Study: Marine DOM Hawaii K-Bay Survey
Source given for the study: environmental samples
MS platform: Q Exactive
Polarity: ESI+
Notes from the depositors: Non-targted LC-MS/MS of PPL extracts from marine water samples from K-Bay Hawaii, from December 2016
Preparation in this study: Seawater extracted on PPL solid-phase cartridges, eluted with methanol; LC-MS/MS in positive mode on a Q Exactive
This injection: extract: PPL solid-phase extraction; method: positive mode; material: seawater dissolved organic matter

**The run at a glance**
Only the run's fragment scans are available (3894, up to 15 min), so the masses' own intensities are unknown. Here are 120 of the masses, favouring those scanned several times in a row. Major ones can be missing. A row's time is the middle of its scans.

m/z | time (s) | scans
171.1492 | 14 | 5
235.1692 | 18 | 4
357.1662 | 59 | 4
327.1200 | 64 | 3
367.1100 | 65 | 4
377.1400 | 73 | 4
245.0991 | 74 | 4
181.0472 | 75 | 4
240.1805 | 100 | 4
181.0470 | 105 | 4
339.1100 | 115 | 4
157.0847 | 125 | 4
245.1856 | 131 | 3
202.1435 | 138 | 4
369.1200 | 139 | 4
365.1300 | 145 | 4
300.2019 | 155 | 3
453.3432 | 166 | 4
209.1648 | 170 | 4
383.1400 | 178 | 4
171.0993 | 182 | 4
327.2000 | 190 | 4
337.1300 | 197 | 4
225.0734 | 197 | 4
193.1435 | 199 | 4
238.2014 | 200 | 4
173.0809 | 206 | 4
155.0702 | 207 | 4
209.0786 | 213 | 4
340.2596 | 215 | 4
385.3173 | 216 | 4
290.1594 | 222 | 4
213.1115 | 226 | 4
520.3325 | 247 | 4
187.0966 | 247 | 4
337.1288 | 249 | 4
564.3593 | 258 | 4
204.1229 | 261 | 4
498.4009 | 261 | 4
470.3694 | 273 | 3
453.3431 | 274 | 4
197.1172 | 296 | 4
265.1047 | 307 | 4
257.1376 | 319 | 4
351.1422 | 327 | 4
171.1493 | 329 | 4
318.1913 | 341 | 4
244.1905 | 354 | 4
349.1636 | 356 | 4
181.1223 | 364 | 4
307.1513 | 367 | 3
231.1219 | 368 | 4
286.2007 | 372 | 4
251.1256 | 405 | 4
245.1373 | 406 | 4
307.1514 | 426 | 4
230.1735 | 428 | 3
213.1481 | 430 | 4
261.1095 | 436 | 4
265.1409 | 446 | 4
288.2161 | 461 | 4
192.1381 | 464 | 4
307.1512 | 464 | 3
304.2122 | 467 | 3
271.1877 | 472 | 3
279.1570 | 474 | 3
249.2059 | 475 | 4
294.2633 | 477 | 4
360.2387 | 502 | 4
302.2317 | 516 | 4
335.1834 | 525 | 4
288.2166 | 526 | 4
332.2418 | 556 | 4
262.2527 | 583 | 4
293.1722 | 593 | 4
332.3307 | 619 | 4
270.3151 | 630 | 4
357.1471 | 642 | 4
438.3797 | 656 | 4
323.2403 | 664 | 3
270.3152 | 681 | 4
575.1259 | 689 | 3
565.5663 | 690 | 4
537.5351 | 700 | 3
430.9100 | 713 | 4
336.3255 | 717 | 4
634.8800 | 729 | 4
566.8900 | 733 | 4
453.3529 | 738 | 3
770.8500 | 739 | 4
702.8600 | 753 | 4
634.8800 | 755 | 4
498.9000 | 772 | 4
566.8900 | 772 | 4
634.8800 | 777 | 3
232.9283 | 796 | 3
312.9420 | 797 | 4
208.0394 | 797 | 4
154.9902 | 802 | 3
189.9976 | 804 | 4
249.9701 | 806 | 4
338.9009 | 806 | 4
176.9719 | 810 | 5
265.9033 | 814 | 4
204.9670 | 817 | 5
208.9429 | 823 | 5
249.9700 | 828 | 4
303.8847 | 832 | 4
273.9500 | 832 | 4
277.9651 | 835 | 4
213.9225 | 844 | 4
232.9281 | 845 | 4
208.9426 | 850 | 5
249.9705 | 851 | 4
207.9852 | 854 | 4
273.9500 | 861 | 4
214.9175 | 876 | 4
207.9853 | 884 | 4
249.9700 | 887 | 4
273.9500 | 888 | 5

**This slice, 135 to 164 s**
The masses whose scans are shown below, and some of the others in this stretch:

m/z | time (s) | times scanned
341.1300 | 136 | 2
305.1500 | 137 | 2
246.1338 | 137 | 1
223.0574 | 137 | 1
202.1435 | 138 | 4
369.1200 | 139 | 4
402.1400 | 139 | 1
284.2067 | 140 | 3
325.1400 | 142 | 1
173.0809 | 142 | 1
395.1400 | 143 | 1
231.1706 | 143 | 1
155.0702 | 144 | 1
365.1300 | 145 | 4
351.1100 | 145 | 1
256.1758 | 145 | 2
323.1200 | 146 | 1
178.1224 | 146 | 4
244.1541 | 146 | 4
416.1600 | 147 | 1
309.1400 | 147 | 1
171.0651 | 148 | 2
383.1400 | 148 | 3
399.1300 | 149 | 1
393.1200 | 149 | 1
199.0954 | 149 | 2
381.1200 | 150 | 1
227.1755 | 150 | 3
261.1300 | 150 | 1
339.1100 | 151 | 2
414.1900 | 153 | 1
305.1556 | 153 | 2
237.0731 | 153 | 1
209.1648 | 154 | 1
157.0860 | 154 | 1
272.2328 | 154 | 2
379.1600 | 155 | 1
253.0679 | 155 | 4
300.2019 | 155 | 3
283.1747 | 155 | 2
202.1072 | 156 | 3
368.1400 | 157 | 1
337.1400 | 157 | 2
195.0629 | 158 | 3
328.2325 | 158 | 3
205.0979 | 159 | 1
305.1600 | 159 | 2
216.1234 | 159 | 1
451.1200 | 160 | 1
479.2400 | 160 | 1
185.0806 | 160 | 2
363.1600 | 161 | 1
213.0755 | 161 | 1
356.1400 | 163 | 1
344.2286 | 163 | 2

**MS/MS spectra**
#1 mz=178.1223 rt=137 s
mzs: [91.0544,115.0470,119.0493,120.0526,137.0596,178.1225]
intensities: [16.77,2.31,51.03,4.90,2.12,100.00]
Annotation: Ion formula C11H16NO+; adduct and structure open.
Assigned peaks: 178.1225: C11H16NO+ precursor; 119.0493: C8H7O+ loss of C3H9N; 91.0544: C7H7+ loss of C4H9NO

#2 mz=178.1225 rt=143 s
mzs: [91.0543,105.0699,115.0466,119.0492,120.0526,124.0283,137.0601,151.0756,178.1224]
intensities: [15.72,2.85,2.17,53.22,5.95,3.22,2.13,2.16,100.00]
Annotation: Ion formula C11H16NO+; adduct and structure open.
Assigned peaks: 178.1224: C11H16NO+ precursor; 119.0492: C8H7O+ loss of C3H9N; 105.0699: C8H9+ loss of C3H7NO; 91.0543: C7H7+ loss of C4H9NO

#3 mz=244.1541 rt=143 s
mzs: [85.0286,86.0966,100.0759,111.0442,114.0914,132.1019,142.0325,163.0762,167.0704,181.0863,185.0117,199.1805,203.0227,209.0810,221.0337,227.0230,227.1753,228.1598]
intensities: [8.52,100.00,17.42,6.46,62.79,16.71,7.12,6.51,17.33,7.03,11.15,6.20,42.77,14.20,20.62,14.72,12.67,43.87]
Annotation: Tentative composition C12H22NO4+.
Assigned peaks: 181.0863: C10H13O3+; 167.0704: C9H11O3+; 163.0762: C10H11O2+; 132.1019: C6H14NO2+ loss of C6H8O2; 114.0914: C6H12NO+ loss of C6H10O3; 111.0442: C6H7O2+ loss of C6H15NO2; 100.0759: C5H10NO+ loss of C7H12O3; 86.0966: C5H12N+ loss of C7H10O4; 85.0286: C4H5O2+ loss of C8H17NO2

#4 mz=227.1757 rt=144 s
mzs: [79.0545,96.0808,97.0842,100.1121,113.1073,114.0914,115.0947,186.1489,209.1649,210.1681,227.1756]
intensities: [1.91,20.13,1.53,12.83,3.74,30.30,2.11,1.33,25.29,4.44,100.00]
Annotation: Ion formula C12H23N2O2+; adduct and structure open.
Assigned peaks: 227.1756: C12H23N2O2+ precursor; 209.1649: C12H21N2O+ loss of H2O; 186.1489: C10H20NO2+ loss of C2H3N; 114.0914: C6H12NO+ loss of C6H11NO; 113.1073: C6H13N2+ loss of C6H10O2; 100.1121: C6H14N+ loss of C6H9NO2; 96.0808: C6H10N+ loss of C6H13NO2; 79.0545: C6H7+ loss of C6H16N2O2

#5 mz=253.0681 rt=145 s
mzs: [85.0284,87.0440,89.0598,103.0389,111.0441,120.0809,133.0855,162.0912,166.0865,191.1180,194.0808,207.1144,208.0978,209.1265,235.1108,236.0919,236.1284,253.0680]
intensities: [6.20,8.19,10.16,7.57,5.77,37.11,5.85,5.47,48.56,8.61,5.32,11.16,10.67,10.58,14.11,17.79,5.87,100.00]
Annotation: Fragments with one fitting formula: 103.0389 C4H7O3+, 89.0598 C4H9O2+, 87.0440 C4H7O2+, 85.0284 C4H5O2+. No formula scored well. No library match.

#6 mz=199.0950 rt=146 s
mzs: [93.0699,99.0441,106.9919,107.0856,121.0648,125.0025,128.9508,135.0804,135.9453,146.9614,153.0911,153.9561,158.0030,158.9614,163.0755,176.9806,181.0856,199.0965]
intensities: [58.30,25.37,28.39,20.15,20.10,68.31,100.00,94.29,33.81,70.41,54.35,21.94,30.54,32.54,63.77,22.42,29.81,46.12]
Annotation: C10H15O4+; most likely C10H14O4 as [M+H]+. No structure assigned.

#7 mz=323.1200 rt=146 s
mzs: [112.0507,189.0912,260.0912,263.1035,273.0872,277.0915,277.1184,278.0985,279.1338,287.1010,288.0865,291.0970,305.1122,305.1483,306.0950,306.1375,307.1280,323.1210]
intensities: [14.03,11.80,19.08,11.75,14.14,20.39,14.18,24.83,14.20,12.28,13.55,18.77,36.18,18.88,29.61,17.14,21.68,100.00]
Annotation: Neutral losses: NH3 to 306.0950, CH3NO to 278.0985. Formula candidates: C19H19N2OS+ 0.38; C13H20N2NaO6+ 0.18. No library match.

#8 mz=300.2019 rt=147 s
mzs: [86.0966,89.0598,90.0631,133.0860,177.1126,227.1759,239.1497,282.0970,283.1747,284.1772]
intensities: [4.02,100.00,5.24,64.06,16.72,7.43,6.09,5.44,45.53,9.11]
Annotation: Hexaethylene glycol, OCCOCCOCCOCCOCCOCCO; C12H26O7, [M+NH4]+. No standard was run. Likely class: Organooxygen compounds.
Assigned peaks: 283.1747: C12H27O7+ loss of NH3; 239.1497: C10H23O6+ loss of C2H7NO; 133.0860: C6H13O3+; 89.0598: C4H9O2+
Ranked candidates for C12H26O7 [M+NH4]+: 0.92 Hexaethylene glycol, OCCOCCOCCOCCOCCOCCO; 0.08 other

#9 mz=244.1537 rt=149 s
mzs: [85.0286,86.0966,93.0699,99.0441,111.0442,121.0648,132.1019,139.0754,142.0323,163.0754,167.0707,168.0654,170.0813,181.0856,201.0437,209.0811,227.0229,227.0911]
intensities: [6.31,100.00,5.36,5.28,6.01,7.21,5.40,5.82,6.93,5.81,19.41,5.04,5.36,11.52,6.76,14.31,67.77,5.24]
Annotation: Tentative composition C12H22NO4+. Likely class: Carboxylic acids and derivatives.
Assigned peaks: 181.0856: C10H13O3+; 170.0813: C8H12NO3+ loss of C4H10O; 167.0707: C9H11O3+; 163.0754: C10H11O2+; 139.0754: C8H11O2+ loss of C4H11NO2; 132.1019: C6H14NO2+ loss of C6H8O2; 121.0648: C8H9O+; 111.0442: C6H7O2+ loss of C6H15NO2; 99.0441: C5H7O2+ loss of C7H15NO2; 93.0699: C7H9+ loss of C5H13NO4; 86.0966: C5H12N+ loss of C7H10O4; 85.0286: C4H5O2+ loss of C8H17NO2

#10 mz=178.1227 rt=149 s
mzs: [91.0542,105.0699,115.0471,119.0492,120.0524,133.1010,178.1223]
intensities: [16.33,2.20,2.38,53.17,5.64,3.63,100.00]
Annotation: Ion formula C11H16NO+; adduct and structure open. Possibly formed in the source.
Assigned peaks: 178.1223: C11H16NO+ precursor; 133.1010: C10H13+ loss of CH3NO; 119.0492: C8H7O+ loss of C3H9N; 105.0699: C8H9+ loss of C3H7NO; 91.0542: C7H7+ loss of C4H9NO

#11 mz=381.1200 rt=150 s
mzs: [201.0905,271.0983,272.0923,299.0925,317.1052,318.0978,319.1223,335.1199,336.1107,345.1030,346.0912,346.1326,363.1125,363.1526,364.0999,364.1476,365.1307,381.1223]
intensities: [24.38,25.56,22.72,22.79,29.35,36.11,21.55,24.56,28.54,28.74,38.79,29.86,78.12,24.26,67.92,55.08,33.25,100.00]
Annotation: Neutral losses: CH2O2 + H2O to 317.1052. No formula scored well. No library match.

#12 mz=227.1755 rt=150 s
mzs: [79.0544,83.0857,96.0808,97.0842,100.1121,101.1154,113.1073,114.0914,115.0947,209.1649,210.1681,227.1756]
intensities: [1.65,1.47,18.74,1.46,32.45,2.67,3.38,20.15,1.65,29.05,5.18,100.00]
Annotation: Ion formula C12H23N2O2+; adduct and structure open.
Assigned peaks: 227.1756: C12H23N2O2+ precursor; 209.1649: C12H21N2O+ loss of H2O; 114.0914: C6H12NO+ loss of C6H11NO; 113.1073: C6H13N2+ loss of C6H10O2; 100.1121: C6H14N+ loss of C6H9NO2; 96.0808: C6H10N+ loss of C6H13NO2; 83.0857: C6H11+ loss of C6H12N2O2; 79.0544: C6H7+ loss of C6H16N2O2

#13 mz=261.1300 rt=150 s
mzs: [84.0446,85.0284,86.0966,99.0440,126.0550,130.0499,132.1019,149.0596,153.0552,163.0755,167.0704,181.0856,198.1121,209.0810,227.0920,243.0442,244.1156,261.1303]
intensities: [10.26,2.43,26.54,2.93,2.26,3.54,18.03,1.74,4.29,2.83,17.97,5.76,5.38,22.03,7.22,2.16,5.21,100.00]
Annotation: No formula scored well. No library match.

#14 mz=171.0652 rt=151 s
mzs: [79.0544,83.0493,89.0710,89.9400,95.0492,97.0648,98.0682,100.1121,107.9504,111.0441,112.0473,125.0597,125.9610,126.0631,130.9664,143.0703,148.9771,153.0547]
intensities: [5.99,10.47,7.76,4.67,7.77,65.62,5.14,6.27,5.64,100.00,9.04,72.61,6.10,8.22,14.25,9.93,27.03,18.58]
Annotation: C8H11O4+; most likely C8H10O4 as [M+H]+. No structure assigned.
Assigned peaks: 153.0547: C8H9O3+ loss of H2O; 143.0703: C7H11O3+ loss of CO; 125.0597: C7H9O2+ loss of CH2O2; 111.0441: C6H7O2+ loss of C2H4O2; 97.0648: C6H9O+ loss of C2H2O3; 95.0492: C6H7O+ loss of C2H4O3; 83.0493: C5H7O+ loss of C3H4O3; 79.0544: C6H7+ loss of C2H4O4
Ranked candidates for C8H10O4 [M+H]+: 0.15 Penicillic acid, C=C(C)C(=O)C(=CC(=O)O)OC; 0.06 5-hydroxy-4-methoxy-5-prop-1-en-2-ylfuran-2-one, C=C(C)C1(O)OC(=O)C=C1OC; 0.79 other

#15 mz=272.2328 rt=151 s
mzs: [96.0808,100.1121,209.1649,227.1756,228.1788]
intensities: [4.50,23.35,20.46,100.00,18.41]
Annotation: Neutral losses: C2H7N to 227.1756. Formula candidates: C14H30N3O2+ 0.54. The first would be C14H29N3O2 as [M+H]+. If C14H30N3O2+: peaks explained: 227.1756 C12H23N2O2+, 209.1649 C12H21N2O+, 100.1121 C6H14N+, 96.0808 C6H10N+. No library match.

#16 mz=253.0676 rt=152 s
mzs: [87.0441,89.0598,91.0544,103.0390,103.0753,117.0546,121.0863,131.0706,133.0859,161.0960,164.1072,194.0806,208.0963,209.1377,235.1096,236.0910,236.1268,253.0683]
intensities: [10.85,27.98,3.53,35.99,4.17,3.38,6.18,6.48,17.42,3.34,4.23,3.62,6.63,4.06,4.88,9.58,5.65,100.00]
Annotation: Fragments with one fitting formula: 131.0706 C6H11O3+, 117.0546 C5H9O3+, 103.0390 C4H7O3+, 91.0544 C7H7+, 89.0598 C4H9O2+, 87.0441 C4H7O2+. Formula candidates: C8H17N2O3S2+ 0.22. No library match.

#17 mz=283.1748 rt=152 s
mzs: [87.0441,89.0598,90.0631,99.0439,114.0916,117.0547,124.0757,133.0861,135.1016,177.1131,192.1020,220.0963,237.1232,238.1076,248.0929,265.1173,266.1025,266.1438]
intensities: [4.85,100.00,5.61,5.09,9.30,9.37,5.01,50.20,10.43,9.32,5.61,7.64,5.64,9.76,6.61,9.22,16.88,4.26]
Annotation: Appears at about the same time as scan 8, and the two masses fit one molecule, C12H26O7, as [M+NH4]+ there and [M+H]+ here. Likely Hexaethylene glycol, OCCOCCOCCOCCOCCOCCO (C12H26O7, [M+H]+). Likely class: Organooxygen compounds.
Assigned peaks: 177.1131: C8H17O4+ loss of C4H10O3; 135.1016: C6H15O3+ loss of C6H12O4; 133.0861: C6H13O3+ loss of C6H14O4; 117.0547: C5H9O3+; 99.0439: C5H7O2+; 89.0598: C4H9O2+ loss of C8H18O5; 87.0441: C4H7O2+
Ranked candidates for C12H26O7 [M+H]+: 0.79 Hexaethylene glycol, OCCOCCOCCOCCOCCOCCO; 0.21 other

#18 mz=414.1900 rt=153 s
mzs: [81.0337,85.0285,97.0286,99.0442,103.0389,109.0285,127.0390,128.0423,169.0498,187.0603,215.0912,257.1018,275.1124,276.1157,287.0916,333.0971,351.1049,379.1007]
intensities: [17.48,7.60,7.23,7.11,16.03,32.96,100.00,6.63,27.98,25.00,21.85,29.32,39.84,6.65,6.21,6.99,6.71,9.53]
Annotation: Fragments with one fitting formula: 103.0389 C4H7O3+, 99.0442 C5H7O2+, 97.0286 C5H5O2+, 85.0285 C4H5O2+, 81.0337 C5H5O+. No formula scored well. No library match.

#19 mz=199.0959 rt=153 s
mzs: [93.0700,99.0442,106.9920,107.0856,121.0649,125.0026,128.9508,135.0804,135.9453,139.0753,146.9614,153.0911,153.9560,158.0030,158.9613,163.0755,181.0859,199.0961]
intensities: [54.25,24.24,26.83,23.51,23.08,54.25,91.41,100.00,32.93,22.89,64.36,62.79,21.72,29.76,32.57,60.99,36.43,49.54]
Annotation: C10H15O4+; most likely C10H14O4 as [M+H]+. No structure assigned.
Assigned peaks: 199.0961: C10H15O4+ precursor; 181.0859: C10H13O3+ loss of H2O; 163.0755: C10H11O2+ loss of 2 H2O; 153.0911: C9H13O2+ loss of CH2O2; 139.0753: C8H11O2+ loss of C2H4O2; 135.0804: C9H11O+ loss of CH2O2 + H2O; 121.0649: C8H9O+ loss of C2H6O3; 107.0856: C8H11+ loss of C2H4O4; 99.0442: C5H7O2+ loss of C5H8O2; 93.0700: C7H9+ loss of C3H6O4

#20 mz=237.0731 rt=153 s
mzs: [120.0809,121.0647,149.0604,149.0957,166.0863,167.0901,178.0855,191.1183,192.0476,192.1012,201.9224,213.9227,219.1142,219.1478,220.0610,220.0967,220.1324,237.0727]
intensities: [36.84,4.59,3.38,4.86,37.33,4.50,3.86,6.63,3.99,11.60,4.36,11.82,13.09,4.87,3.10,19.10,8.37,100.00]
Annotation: No formula scored well. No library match.

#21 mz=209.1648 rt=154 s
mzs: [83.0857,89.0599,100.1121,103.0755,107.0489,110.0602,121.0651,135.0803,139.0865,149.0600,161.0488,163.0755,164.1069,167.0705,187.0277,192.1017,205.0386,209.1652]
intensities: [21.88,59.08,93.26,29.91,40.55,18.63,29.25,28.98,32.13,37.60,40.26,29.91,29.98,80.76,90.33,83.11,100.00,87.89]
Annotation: Tentative composition C12H21N2O+. Some main peaks are unassigned, so the spectrum may be mixed.

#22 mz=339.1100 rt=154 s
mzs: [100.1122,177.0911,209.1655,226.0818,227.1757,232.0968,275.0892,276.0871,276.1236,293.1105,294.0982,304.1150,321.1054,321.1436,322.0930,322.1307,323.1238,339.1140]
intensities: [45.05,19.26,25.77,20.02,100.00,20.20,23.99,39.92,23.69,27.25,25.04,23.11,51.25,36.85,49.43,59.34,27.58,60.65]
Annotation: Fragments with one fitting formula: 100.1122 C6H14N+. No formula scored well. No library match.

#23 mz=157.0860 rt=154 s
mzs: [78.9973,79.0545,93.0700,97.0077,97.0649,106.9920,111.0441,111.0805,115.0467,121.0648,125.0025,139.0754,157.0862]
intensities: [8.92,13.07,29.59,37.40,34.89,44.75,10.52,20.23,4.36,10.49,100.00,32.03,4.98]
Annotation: Tentative composition C8H13O3+. Some main peaks are unassigned, so the spectrum may be mixed.

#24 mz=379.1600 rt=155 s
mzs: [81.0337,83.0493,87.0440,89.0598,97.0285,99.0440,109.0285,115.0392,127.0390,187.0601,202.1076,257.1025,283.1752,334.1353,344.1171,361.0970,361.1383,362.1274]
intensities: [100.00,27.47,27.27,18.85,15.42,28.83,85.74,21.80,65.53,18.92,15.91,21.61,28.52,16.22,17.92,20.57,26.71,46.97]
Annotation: Tentative composition C16H27O10+.
Assigned peaks: 257.1025: C12H17O6+ loss of C4H10O4; 187.0601: C8H11O5+ loss of C8H16O5; 127.0390: C6H7O3+; 115.0392: C5H7O3+; 109.0285: C6H5O2+; 99.0440: C5H7O2+; 97.0285: C5H5O2+; 89.0598: C4H9O2+; 87.0440: C4H7O2+; 83.0493: C5H7O+; 81.0337: C5H5O+

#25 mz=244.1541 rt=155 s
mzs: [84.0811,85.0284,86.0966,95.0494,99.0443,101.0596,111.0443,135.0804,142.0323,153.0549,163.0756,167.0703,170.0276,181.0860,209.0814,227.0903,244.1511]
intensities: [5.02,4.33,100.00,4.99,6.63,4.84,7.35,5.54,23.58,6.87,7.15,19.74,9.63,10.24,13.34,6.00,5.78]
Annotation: Tentative composition C12H22NO4+. Likely class: Carboxylic acids and derivatives.
Assigned peaks: 181.0860: C10H13O3+; 167.0703: C9H11O3+; 163.0756: C10H11O2+; 135.0804: C9H11O+; 111.0443: C6H7O2+ loss of C6H15NO2; 101.0596: C5H9O2+ loss of C7H13NO2; 99.0443: C5H7O2+ loss of C7H15NO2; 95.0494: C6H7O+ loss of C6H15NO3; 86.0966: C5H12N+ loss of C7H10O4; 85.0284: C4H5O2+ loss of C8H17NO2; 84.0811: C5H10N+ loss of C7H12O4

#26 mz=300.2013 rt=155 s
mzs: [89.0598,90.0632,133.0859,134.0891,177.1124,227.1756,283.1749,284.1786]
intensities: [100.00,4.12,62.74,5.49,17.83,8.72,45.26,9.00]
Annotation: Hexaethylene glycol, OCCOCCOCCOCCOCCOCCO; C12H26O7, [M+NH4]+. No standard was run. Likely class: Organooxygen compounds.
Assigned peaks: 283.1749: C12H27O7+ loss of NH3; 133.0859: C6H13O3+; 89.0598: C4H9O2+
Ranked candidates for C12H26O7 [M+NH4]+: 0.93 Hexaethylene glycol, OCCOCCOCCOCCOCCOCCO; 0.07 other

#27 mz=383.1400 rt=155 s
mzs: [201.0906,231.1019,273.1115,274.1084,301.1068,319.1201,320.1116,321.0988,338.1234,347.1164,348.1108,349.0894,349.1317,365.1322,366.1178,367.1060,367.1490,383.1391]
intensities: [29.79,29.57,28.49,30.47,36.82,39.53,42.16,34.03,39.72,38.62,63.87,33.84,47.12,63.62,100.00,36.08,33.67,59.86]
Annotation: Likely metal adduct ion.

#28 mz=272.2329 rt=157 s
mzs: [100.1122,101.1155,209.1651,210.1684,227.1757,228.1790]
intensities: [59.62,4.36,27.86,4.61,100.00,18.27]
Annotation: Neutral losses: C2H7N to 227.1757. Formula candidates: C14H30N3O2+ 0.63. The first would be C14H29N3O2 as [M+H]+. If C14H30N3O2+: peaks explained: 227.1757 C12H23N2O2+, 209.1651 C12H21N2O+, 100.1122 C6H14N+. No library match.

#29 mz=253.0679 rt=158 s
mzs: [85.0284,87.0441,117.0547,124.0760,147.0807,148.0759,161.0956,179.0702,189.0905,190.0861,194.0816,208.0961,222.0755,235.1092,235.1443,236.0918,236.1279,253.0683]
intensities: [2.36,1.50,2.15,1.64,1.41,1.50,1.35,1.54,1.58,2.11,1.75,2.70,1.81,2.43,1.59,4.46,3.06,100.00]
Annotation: Fragments with one fitting formula: 117.0547 C5H9O3+, 87.0441 C4H7O2+, 85.0284 C4H5O2+. No formula scored well. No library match.

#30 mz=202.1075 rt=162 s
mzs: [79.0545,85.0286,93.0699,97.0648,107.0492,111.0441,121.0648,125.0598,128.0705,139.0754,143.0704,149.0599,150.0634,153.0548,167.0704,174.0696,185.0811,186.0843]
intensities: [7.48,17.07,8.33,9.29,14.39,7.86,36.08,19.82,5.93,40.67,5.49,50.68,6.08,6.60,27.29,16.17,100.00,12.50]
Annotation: Ion formula C9H16NO4+; adduct and structure open.
Assigned peaks: 185.0811: C9H13O4+ loss of NH3; 167.0704: C9H11O3+ loss of H2O + NH3; 153.0548: C8H9O3+; 149.0599: C9H9O2+ loss of 2 H2O + NH3; 143.0704: C7H11O3+ loss of C2H5NO; 139.0754: C8H11O2+ loss of CH5NO2; 128.0705: C6H10NO2+ loss of C3H6O2; 125.0598: C7H9O2+ loss of C2H7NO2; 121.0648: C8H9O+; 111.0441: C6H7O2+ loss of C3H9NO2; 107.0492: C7H7O+; 97.0648: C6H9O+ loss of C3H7NO3; 93.0699: C7H9+ loss of C2H7NO4; 85.0286: C4H5O2+ loss of C5H11NO2; 79.0545: C6H7+ loss of C3H9NO4

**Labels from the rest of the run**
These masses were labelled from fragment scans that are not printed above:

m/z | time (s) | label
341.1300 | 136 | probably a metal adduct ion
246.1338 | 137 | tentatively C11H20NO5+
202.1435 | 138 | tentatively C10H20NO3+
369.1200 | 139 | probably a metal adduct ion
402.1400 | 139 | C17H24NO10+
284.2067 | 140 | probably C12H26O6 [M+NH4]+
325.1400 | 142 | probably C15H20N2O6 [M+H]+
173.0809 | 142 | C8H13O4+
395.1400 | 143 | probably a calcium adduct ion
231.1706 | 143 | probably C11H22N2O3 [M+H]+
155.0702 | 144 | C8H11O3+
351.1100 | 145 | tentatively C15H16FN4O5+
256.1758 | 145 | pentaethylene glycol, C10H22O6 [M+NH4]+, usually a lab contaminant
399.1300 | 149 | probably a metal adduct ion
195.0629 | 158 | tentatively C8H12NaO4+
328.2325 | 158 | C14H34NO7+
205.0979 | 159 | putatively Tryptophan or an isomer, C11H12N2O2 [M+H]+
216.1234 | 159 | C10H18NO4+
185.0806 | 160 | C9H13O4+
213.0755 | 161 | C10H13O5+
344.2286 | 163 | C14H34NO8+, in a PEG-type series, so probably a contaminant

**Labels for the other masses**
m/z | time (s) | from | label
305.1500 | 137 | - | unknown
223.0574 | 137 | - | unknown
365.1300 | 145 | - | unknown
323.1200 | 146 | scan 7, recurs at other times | unknown (perhaps background, or a peak's tail)
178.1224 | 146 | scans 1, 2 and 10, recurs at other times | C11H16NO+ (perhaps background, or a peak's tail)
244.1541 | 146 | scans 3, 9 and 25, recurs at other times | tentatively C12H22NO4+ (perhaps background, or a peak's tail)
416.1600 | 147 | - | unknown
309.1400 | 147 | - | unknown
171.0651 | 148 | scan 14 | probably C8H10O4 [M+H]+
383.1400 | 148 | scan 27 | probably a metal adduct ion
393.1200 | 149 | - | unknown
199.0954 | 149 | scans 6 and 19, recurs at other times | probably C10H14O4 [M+H]+ (perhaps background, or a peak's tail)
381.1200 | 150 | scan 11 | unknown
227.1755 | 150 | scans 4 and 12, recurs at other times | C12H23N2O2+ (perhaps background, or a peak's tail)
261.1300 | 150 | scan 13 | unknown
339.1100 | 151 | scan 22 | unknown
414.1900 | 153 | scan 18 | unknown
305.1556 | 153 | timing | probably [M+Na]+ of the molecule that gives 283.1747 (likely Hexaethylene glycol), usually a lab contaminant
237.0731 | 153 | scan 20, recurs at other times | unknown (perhaps background, or a peak's tail)
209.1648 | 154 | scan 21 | tentatively C12H21N2O+ (the spectrum may be mixed)
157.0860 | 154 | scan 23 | tentatively C8H13O3+ (the spectrum may be mixed)
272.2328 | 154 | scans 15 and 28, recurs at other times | unknown (perhaps background, or a peak's tail)
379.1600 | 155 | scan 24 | tentatively C16H27O10+
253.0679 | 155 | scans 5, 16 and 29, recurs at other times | unknown (perhaps background, or a peak's tail)
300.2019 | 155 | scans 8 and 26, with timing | probably [M+NH4]+ of the molecule that gives 283.1747 (likely Hexaethylene glycol), usually a lab contaminant
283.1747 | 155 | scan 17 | likely Hexaethylene glycol, C12H26O7 [M+H]+, usually a lab contaminant
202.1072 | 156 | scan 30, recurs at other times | C9H16NO4+ (perhaps background, or a peak's tail)
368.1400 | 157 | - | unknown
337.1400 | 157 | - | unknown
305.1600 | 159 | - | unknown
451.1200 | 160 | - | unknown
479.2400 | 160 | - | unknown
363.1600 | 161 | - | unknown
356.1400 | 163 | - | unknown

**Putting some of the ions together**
- At 155 s, 3 masses probably come from one molecule, likely Hexaethylene glycol (C12H26O7), usually a lab contaminant: 283.1747 [M+H]+, 305.1556 [M+Na]+ and 300.2019 [M+NH4]+.